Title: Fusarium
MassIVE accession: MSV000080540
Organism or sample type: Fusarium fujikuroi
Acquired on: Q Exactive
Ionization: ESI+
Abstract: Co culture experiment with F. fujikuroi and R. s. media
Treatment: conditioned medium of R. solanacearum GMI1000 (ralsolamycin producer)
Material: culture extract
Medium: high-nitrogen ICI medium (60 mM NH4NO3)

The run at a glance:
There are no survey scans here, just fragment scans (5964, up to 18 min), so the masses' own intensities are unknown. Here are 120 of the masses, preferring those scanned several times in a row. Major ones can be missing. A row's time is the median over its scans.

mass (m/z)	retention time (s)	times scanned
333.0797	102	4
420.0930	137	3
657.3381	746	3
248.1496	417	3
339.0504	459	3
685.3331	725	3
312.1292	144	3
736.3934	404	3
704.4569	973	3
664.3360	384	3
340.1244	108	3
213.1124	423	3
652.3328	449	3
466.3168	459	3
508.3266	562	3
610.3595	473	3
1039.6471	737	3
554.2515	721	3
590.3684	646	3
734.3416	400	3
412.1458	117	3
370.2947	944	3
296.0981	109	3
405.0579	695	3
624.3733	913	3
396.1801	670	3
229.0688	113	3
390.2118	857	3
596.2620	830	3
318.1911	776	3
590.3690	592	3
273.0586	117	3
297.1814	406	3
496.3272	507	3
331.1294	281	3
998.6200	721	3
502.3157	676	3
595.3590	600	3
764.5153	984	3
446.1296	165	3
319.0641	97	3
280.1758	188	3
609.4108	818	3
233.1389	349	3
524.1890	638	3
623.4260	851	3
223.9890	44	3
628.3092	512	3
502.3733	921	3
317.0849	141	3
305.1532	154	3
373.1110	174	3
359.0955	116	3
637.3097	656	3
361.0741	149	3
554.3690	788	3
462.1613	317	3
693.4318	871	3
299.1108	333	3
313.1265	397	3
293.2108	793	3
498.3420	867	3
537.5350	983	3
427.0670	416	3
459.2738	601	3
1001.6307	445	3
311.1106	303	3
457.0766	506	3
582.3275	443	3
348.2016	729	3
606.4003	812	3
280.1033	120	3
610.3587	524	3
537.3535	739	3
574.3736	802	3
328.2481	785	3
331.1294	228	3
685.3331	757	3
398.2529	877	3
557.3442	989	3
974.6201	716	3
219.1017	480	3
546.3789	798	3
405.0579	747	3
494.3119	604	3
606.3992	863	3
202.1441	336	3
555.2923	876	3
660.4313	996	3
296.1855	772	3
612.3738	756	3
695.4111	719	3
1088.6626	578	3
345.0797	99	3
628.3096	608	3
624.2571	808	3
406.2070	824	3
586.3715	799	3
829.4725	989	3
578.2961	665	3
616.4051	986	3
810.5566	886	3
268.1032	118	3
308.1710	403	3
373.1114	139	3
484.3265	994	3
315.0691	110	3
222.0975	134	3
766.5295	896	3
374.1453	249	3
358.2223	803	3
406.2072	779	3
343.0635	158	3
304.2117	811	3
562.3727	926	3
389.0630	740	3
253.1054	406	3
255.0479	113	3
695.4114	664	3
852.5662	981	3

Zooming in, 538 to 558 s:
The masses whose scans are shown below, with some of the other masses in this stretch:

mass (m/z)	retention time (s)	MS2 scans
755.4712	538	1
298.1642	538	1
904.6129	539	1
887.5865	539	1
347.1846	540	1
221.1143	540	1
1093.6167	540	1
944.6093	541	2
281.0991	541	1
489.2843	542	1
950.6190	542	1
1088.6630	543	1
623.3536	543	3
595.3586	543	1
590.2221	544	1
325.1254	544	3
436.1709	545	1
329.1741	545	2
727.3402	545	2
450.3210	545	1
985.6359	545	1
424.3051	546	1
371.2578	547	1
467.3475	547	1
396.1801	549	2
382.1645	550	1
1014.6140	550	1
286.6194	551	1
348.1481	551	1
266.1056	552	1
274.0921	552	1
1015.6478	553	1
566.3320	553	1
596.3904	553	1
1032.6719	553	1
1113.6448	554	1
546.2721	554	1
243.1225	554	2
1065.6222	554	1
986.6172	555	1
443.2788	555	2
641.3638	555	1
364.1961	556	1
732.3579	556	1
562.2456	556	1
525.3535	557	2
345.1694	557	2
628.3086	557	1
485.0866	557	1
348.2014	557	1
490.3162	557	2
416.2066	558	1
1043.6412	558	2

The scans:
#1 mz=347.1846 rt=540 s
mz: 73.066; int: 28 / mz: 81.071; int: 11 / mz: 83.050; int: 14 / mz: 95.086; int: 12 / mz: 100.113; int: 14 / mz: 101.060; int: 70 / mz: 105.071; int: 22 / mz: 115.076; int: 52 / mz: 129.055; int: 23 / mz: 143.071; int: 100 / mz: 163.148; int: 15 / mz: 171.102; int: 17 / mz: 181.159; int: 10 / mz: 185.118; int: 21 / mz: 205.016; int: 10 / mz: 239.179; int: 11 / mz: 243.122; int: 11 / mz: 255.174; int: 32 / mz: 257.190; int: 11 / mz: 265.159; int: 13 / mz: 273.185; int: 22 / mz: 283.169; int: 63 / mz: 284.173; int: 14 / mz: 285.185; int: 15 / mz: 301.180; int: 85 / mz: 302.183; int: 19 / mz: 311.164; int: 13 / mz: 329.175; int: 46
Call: The ion is C20H27O5+.
Peak assignments: 329.175 C20H25O4+ | 311.164 C20H23O3+ | 301.180 C19H25O3+ | 285.185 C19H25O2+ | 283.169 C19H23O2+ | 273.185 C18H25O2+ | 265.159 C19H21O+ | 257.190 C18H25O+ | 255.174 C18H23O+ | 239.179 C18H23+ | 185.118 C10H17O3+ | 181.159 C12H21O+ | 171.102 C9H15O3+ | 163.148 C12H19+ | 129.055 C6H9O3+ | 115.076 C6H11O2+ | 105.071 C8H9+ | 101.060 C5H9O2+ | 95.086 C7H11+ | 83.050 C5H7O+ | 81.071 C6H9+ | 73.066 C4H9O+

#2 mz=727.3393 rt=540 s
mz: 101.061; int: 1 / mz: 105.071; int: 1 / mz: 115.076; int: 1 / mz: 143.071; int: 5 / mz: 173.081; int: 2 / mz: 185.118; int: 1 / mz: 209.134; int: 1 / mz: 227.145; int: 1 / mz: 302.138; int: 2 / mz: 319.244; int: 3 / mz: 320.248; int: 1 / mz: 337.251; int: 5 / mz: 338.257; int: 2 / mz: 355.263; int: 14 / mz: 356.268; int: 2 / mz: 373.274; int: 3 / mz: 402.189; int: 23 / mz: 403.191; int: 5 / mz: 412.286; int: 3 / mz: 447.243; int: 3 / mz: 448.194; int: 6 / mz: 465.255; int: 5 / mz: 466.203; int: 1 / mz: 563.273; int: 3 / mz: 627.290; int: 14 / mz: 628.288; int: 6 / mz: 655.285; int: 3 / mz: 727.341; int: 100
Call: By mass alone: 115.076 C6H11O2+, 101.061 C5H9O2+.

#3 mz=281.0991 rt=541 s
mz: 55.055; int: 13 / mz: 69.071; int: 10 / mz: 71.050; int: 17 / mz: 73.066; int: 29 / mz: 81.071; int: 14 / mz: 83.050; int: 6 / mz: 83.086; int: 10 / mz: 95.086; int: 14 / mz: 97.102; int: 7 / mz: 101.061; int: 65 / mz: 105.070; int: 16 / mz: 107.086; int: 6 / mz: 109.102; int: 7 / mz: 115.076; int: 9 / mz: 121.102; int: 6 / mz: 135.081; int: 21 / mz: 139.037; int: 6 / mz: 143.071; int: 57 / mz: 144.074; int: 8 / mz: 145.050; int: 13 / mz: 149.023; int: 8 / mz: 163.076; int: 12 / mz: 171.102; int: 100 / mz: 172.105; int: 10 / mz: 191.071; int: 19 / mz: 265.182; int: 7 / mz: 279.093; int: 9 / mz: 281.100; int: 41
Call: Likely formula C12H18O6 ([M+Na]+, ion C12H18NaO6+).
Peak assignments: 191.071 C11H11O3+ | 171.102 C9H15O3+ | 163.076 C10H11O2+ | 149.023 C8H5O3+ | 145.050 C6H9O4+ | 139.037 C5H8NaO3+ | 135.081 C9H11O+ | 121.102 C9H13+ | 115.076 C6H11O2+ | 109.102 C8H13+ | 107.086 C8H11+ | 105.070 C8H9+ | 101.061 C5H9O2+ | 97.102 C7H13+ | 95.086 C7H11+ | 83.086 C6H11+ | 83.050 C5H7O+ | 81.071 C6H9+ | 73.066 C4H9O+ | 71.050 C4H7O+ | 69.071 C5H9+ | 55.055 C4H7+

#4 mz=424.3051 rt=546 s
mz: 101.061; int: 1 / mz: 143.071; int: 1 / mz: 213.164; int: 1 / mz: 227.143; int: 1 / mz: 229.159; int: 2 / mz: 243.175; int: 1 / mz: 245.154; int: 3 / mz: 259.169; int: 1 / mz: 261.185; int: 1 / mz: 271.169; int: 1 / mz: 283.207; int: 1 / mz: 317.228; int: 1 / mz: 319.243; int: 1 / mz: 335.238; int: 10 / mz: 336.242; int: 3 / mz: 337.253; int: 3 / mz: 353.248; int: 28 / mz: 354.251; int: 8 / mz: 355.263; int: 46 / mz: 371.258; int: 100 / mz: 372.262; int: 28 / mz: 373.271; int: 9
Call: [M+NH4]+ of C24H38O5; probably 3-Dehydrocholic acid, CC(CCC(=O)O)C1CCC2C3C(O)CC4CC(=O)CCC4(C)C3CC(O)C12C or a near isomer.
Candidates for C24H38O5 [M+NH4]+, with the chance of each: 0.30 3-Dehydrocholic acid, CC(CCC(=O)O)C1CCC2C3C(O)CC4CC(=O)CCC4(C)C3CC(O)C12C | 0.70 something else
Peak assignments: 371.258 C24H35O3+ | 353.248 C24H33O2+ | 335.238 C24H31O+

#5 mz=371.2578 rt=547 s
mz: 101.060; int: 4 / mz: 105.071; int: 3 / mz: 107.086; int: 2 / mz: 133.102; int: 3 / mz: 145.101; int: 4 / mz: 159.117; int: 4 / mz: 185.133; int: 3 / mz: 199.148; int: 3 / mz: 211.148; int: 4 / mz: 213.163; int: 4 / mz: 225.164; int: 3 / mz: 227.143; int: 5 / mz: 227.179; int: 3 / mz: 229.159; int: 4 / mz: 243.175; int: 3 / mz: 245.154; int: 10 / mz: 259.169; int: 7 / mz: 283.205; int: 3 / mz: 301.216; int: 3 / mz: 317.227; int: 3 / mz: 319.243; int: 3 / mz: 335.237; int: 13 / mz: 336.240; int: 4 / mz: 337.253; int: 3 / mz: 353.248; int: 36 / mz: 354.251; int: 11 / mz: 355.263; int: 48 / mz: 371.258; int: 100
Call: Appears at about the same time as scan 4, and together they fit one molecule, C24H38O5, as [M+NH4]+ there and [M+H-2H2O]+ here. So this ion is probably C24H35O3+.
Peak assignments: 371.258 precursor | 353.248 C24H33O2+ | 335.237 C24H31O+ | 317.227 C24H29+ | 259.169 C17H23O2+ | 245.154 C16H21O2+ | 243.175 C17H23O+ | 229.159 C16H21O+ | 227.143 C16H19O+ | 225.164 C17H21+ | 211.148 C16H19+ | 199.148 C15H19+ | 185.133 C14H17+ | 159.117 C12H15+ | 145.101 C11H13+ | 133.102 C10H13+ | 107.086 C8H11+ | 105.071 C8H9+ | 101.060 C5H9O2+

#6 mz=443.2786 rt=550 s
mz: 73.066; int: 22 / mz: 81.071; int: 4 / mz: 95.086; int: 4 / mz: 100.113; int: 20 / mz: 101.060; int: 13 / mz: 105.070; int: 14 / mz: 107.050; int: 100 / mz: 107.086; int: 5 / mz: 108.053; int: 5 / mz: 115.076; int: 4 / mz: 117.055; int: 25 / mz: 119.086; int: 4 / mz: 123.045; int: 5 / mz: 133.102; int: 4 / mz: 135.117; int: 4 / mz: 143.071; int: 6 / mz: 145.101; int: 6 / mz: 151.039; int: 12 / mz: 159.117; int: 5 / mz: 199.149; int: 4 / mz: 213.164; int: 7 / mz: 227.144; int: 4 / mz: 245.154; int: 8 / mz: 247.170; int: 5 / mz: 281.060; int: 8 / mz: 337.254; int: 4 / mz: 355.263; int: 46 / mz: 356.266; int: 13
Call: By mass alone: 145.101 C11H13+, 117.055 C5H9O3+, 107.086 C8H11+, 107.050 C7H7O+, 105.070 C8H9+, 101.060 C5H9O2+, 100.113 C6H14N+.

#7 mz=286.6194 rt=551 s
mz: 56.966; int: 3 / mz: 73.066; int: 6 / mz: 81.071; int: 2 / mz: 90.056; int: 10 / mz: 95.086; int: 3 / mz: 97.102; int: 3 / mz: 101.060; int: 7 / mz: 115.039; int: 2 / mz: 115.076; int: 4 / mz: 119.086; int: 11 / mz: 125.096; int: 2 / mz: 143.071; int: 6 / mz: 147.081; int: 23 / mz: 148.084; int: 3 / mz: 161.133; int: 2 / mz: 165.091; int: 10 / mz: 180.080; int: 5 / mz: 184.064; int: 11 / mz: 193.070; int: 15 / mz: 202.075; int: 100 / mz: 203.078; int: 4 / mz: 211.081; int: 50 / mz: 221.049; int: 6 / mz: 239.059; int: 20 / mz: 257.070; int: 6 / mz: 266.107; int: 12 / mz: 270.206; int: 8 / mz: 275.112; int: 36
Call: Unknown.

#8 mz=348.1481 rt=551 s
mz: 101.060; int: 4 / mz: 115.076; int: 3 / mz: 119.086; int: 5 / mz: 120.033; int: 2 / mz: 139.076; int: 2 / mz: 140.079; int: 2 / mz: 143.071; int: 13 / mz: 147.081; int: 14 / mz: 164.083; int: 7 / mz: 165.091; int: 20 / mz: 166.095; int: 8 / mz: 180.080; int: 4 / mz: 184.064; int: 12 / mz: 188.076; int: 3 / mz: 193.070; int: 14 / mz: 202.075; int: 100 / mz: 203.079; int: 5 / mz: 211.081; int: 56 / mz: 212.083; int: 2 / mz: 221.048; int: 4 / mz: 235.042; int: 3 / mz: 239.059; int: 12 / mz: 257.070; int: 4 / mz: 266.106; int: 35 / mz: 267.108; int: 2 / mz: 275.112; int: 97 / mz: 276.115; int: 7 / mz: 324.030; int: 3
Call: By mass alone: 119.086 C9H11+.

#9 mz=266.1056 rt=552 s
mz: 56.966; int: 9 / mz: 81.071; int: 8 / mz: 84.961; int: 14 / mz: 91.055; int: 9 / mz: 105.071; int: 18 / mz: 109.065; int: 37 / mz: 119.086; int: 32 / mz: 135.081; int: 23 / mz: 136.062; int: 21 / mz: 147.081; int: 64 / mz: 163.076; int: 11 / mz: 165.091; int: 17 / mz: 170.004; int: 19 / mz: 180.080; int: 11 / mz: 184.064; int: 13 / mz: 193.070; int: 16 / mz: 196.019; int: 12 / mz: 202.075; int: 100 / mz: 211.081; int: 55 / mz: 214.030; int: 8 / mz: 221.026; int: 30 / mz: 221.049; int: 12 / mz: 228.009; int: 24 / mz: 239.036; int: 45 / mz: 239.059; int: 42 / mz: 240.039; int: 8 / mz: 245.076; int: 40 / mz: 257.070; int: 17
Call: Neutral losses: C2H7N to 221.049. By mass alone: 135.081 C9H11O+, 119.086 C9H11+, 109.065 C7H9O+, 105.071 C8H9+, 91.055 C7H7+, 81.071 C6H9+.

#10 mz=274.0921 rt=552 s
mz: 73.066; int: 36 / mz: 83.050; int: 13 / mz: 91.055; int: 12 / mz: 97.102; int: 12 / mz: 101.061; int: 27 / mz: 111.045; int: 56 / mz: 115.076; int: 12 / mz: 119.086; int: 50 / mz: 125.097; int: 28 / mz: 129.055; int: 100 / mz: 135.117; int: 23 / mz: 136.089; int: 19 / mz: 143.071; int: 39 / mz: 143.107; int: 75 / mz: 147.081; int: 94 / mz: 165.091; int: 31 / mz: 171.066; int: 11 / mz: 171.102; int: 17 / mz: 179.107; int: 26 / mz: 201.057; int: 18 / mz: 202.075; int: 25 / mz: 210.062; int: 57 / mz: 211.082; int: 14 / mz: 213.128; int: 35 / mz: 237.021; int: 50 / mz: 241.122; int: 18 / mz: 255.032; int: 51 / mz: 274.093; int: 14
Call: Tentative formulas, best first: C11H16NO7+, score 0.48. By mass alone: 171.102 C9H15O3+, 143.107 C8H15O2+, 129.055 C6H9O3+, 119.086 C9H11+, 115.076 C6H11O2+, 111.045 C6H7O2+, 101.061 C5H9O2+, 83.050 C5H7O+.

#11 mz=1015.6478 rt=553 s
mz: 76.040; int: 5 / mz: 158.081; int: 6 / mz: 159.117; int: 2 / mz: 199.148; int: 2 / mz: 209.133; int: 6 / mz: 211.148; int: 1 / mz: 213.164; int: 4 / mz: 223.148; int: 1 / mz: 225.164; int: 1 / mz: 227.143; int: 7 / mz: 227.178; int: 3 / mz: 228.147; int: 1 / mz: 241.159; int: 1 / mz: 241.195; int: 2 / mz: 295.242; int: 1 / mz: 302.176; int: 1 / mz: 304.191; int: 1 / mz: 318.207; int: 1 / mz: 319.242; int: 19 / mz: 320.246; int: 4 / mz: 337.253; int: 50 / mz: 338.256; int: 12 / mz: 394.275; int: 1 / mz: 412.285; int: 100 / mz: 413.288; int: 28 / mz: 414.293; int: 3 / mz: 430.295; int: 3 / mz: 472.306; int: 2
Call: Best ion formula, uncertain: C56H91N2O14+.
Candidates for C28H45NO7 [2M+H]+, with the chance of each: 0.07 CC(=O)OC1CCC2(C)C(C1)CC(O)C1C2CC(O)C2(C)C(C(C)CCC(=O)NCC(=O)O)CCC12 (in silico) | 0.05 CC(=O)OC1CC2CC(O)CCC2(C)C2CC(O)C3(C)C(C(C)CCC(=O)NCC(=O)O)CCC3C12 (in silico) | 0.03 CC(=O)OC1CC2C(C(O)CC3CC(O)CCC32C)C2CCC(C(C)CCC(=O)NCC(=O)O)C12C (in silico) | 0.85 something else
Peak assignments: 412.285 C26H38NO3+ | 337.253 C24H33O+ | 319.242 C24H31+ | 227.143 C16H19O+ | 213.164 C16H21+ | 209.133 C16H17+ | 158.081 C7H12NO3+ | 76.040 C2H6NO2+

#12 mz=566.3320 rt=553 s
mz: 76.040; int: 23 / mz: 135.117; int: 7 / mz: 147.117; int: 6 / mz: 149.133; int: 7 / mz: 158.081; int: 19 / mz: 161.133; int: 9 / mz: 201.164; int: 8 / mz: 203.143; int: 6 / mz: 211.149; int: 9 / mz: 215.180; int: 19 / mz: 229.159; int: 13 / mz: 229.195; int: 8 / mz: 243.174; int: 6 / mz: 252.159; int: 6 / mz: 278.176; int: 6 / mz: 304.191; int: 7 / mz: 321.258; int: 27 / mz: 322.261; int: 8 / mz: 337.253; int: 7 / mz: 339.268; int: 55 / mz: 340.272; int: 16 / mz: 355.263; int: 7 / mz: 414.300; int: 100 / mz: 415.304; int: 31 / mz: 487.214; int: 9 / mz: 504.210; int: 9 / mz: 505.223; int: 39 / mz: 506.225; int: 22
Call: Likely formula C30H47NO9 ([M+H]+, ion C30H48NO9+).
Peak assignments: 414.300 C26H40NO3+ | 355.263 C24H35O2+ | 339.268 C24H35O+ | 337.253 C24H33O+ | 321.258 C24H33+ | 304.191 C18H26NO3+ | 278.176 C16H24NO3+ | 252.159 C14H22NO3+ | 243.174 C17H23O+ | 229.159 C16H21O+ | 215.180 C16H23+ | 211.149 C16H19+ | 203.143 C14H19O+ | 201.164 C15H21+ | 161.133 C12H17+ | 158.081 C7H12NO3+ | 149.133 C11H17+ | 147.117 C11H15+ | 135.117 C10H15+ | 76.040 C2H6NO2+

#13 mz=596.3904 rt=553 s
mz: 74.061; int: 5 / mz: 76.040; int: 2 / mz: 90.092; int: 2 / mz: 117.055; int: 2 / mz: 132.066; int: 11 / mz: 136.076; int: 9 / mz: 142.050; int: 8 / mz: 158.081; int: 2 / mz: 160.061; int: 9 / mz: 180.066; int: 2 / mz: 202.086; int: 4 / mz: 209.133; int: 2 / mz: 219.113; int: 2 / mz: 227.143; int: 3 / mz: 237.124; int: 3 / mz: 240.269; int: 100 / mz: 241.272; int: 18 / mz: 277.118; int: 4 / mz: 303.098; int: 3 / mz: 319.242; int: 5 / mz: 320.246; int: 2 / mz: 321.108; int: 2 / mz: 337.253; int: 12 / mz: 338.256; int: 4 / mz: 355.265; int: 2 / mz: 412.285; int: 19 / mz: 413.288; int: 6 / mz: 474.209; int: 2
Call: Tentative formulas, best first: C31H54N3O8+, score 0.24. By mass alone: 142.050 C6H8NO3+, 136.076 C8H10NO+, 132.066 C5H10NO3+.

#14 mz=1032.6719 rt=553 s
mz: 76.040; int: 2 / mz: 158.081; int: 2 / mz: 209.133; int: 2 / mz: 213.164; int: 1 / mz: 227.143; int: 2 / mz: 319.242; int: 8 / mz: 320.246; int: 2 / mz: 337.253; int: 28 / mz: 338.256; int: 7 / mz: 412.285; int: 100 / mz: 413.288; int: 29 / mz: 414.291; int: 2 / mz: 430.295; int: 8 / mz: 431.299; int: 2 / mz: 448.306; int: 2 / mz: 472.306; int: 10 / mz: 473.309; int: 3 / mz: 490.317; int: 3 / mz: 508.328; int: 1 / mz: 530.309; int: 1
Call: Likely formula C28H45NO7 ([2M+NH4]+, ion C56H94N3O14+). This ion alone may not settle the call.
Peak assignments: 472.306 C28H42NO5+ | 430.295 C26H40NO4+ | 412.285 C26H38NO3+ | 319.242 C24H31+

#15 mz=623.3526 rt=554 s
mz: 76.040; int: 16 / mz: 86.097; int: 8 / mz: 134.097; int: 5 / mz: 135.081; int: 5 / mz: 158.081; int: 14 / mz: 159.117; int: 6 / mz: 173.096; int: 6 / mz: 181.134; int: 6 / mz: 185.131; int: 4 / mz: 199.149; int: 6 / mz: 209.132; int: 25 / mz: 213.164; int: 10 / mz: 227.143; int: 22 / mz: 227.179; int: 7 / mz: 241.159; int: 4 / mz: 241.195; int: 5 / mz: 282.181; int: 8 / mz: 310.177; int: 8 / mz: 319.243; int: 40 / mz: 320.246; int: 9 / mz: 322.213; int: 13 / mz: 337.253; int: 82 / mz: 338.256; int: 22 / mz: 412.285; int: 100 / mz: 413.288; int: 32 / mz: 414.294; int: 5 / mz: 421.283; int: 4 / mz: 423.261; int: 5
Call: By mass alone: 159.117 C12H15+, 86.097 C5H12N+.

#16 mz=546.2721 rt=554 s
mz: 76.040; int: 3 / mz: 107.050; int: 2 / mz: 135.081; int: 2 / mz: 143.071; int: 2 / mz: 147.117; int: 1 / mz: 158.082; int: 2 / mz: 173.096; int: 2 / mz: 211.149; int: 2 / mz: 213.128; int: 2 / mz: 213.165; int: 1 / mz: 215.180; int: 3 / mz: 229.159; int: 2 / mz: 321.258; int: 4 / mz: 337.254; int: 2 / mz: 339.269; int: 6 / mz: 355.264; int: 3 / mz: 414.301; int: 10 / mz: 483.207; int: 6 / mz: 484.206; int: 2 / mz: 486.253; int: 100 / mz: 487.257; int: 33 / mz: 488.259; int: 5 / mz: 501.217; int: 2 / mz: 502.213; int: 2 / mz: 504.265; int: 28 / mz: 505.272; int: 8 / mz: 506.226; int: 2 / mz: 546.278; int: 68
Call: Neutral losses: C2H2O to 504.265, C2H4O2 to 486.253.

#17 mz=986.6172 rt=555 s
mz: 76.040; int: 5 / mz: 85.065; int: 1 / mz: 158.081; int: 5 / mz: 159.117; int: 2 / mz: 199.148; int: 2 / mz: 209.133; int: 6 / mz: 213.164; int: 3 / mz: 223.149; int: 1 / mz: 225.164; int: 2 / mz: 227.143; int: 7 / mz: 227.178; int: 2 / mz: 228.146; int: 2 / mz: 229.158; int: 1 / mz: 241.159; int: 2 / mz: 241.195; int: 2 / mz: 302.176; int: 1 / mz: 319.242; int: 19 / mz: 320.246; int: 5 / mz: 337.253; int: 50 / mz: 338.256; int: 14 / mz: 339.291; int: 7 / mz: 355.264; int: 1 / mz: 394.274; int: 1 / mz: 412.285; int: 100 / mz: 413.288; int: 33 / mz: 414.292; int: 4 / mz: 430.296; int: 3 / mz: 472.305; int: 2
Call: By mass alone: 158.081 C7H12NO3+, 76.040 C2H6NO2+.

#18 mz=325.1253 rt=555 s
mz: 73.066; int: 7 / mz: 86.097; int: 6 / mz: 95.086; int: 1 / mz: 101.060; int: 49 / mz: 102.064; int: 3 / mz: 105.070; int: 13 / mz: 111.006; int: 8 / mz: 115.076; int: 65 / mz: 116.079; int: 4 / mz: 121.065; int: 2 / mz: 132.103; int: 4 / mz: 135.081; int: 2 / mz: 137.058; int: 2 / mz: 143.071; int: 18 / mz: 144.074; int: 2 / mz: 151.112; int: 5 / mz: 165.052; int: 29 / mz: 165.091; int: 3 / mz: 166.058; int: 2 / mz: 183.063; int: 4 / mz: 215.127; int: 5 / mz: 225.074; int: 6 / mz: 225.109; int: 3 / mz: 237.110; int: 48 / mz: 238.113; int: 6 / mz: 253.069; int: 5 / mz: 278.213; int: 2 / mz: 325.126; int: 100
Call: Likely formula C14H22O7 ([M+Na]+, ion C14H22NaO7+).
Peak assignments: 325.126 precursor | 253.069 C10H14NaO6+ | 237.110 C11H18NaO4+ | 225.074 C9H14NaO5+ | 183.063 C7H12NaO4+ | 165.091 C10H13O2+ | 165.052 C7H10NaO3+ | 151.112 C10H15O+ | 115.076 C6H11O2+ | 111.006 C3H4NaO3+ | 105.070 C8H9+ | 101.060 C5H9O2+ | 73.066 C4H9O+

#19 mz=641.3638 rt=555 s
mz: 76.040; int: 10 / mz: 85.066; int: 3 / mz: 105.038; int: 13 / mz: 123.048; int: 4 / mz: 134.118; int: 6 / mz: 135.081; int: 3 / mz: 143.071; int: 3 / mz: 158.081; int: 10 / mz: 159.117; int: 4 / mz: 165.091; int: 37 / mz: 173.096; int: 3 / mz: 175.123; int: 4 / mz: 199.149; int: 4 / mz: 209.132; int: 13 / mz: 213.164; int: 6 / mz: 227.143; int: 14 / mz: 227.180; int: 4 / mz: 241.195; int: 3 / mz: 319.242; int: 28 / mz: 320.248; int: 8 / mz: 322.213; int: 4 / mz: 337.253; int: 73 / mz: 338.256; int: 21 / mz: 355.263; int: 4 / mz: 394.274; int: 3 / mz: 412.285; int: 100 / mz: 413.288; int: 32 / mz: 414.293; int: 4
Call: Best ion formula, uncertain: C32H53N2O11+. This ion alone may not settle the call.
Peak assignments: 412.285 C26H38NO3+ | 337.253 C24H33O+ | 319.242 C24H31+ | 227.180 C17H23+ | 227.143 C16H19O+ | 213.164 C16H21+ | 175.123 C11H15N2+ | 165.091 C10H13O2+ | 158.081 C7H12NO3+ | 134.118 C6H16NO2+ | 76.040 C2H6NO2+

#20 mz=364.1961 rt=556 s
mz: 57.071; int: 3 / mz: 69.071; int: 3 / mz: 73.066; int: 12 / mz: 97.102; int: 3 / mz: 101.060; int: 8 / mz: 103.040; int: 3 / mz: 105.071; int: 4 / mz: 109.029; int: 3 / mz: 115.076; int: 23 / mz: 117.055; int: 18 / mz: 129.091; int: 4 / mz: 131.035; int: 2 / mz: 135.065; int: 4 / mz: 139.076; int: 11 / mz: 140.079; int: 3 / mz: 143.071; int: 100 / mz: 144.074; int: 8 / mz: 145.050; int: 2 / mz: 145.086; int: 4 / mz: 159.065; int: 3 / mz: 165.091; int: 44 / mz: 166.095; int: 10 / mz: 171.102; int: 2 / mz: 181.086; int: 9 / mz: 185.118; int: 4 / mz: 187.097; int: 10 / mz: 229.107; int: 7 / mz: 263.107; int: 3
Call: Likely formula C16H26O8 ([M+NH4]+, ion C16H30NO8+).
Peak assignments: 229.107 C11H17O5+ | 187.097 C9H15O4+ | 181.086 C10H13O3+ | 165.091 C10H13O2+ | 145.086 C7H13O3+ | 139.076 C8H11O2+ | 129.091 C7H13O2+ | 117.055 C5H9O3+ | 115.076 C6H11O2+ | 105.071 C8H9+ | 101.060 C5H9O2+ | 73.066 C4H9O+

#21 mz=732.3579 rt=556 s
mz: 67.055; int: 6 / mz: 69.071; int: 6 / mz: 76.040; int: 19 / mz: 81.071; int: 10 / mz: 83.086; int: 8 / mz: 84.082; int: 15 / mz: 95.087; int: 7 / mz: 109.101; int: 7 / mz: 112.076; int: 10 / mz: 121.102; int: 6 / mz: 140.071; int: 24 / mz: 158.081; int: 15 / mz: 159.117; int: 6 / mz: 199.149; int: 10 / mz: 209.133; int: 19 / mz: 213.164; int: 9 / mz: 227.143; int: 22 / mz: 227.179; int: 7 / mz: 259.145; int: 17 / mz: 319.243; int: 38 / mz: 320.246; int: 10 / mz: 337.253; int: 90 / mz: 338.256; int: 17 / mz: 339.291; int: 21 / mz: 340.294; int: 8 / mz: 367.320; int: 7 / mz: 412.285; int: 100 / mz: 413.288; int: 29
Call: By mass alone: 159.117 C12H15+, 140.071 C7H10NO2+, 121.102 C9H13+, 112.076 C6H10NO+, 109.101 C8H13+, 84.082 C5H10N+, 83.086 C6H11+, 81.071 C6H9+.

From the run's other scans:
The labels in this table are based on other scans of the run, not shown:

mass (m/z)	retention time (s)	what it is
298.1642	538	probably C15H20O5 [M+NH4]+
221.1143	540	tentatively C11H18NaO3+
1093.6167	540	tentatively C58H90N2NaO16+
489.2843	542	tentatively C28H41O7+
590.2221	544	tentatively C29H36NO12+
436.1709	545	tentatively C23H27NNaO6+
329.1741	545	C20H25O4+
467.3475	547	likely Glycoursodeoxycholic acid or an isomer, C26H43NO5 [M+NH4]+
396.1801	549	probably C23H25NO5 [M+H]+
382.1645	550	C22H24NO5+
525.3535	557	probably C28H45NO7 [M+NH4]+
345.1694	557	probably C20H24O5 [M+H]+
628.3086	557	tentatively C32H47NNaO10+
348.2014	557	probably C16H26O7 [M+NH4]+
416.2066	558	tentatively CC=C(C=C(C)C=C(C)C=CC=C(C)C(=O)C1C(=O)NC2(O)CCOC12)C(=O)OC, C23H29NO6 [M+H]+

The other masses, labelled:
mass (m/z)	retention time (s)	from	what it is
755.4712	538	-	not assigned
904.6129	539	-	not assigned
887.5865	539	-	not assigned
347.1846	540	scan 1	C20H27O5+
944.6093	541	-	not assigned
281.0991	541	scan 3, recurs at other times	probably C12H18O6 [M+Na]+ (perhaps background, or a peak's tail)
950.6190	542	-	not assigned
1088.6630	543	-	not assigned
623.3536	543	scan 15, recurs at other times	not assigned (perhaps background, or a peak's tail)
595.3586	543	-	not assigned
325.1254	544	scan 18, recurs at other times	probably C14H22O7 [M+Na]+ (perhaps background, or a peak's tail)
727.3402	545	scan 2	not assigned
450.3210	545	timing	probably [M+H]+ of the molecule that gives 467.3475 (likely Glycoursodeoxycholic acid or an isomer)
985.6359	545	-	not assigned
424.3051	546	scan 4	likely 3-Dehydrocholic acid or an isomer, C24H38O5 [M+NH4]+
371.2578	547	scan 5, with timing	probably [M+H-2H2O]+ of the molecule that gives 424.3051 (likely 3-Dehydrocholic acid or an isomer)
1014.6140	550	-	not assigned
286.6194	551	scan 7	not assigned
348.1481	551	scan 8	not assigned
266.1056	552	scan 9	not assigned
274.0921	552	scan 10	not assigned
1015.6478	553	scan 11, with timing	probably [2M+H]+ of the molecule that gives 525.3535 (C28H45NO7)
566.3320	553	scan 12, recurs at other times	probably C30H47NO9 [M+H]+ (perhaps background, or a peak's tail)
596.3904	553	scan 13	not assigned
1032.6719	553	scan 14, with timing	probably [2M+NH4]+ of the molecule that gives 525.3535 (C28H45NO7)
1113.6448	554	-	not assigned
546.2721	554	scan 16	not assigned
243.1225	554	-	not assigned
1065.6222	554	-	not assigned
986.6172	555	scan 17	not assigned
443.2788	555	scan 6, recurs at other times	not assigned (perhaps background, or a peak's tail)
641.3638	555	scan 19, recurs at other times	tentatively C32H53N2O11+ (perhaps background, or a peak's tail)
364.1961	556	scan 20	probably C16H26O8 [M+NH4]+
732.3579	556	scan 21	not assigned
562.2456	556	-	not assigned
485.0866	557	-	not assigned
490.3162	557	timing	probably [M+H-H2O]+ of the molecule that gives 525.3535 (C28H45NO7)
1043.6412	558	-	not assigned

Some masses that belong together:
- At 546 s, 2 masses probably come from one molecule, likely 3-Dehydrocholic acid or an isomer (C24H38O5): 424.3051 [M+NH4]+ and 371.2578 [M+H-2H2O]+.
- At 547 s, 2 masses probably come from one molecule, likely Glycoursodeoxycholic acid or an isomer (C26H43NO5): 467.3475 [M+NH4]+ and 450.3210 [M+H]+.
- At 557 s, 4 masses probably come from one molecule, C28H45NO7: 525.3535 [M+NH4]+, 490.3162 [M+H-H2O]+, 1015.6478 [2M+H]+ and 1032.6719 [2M+NH4]+.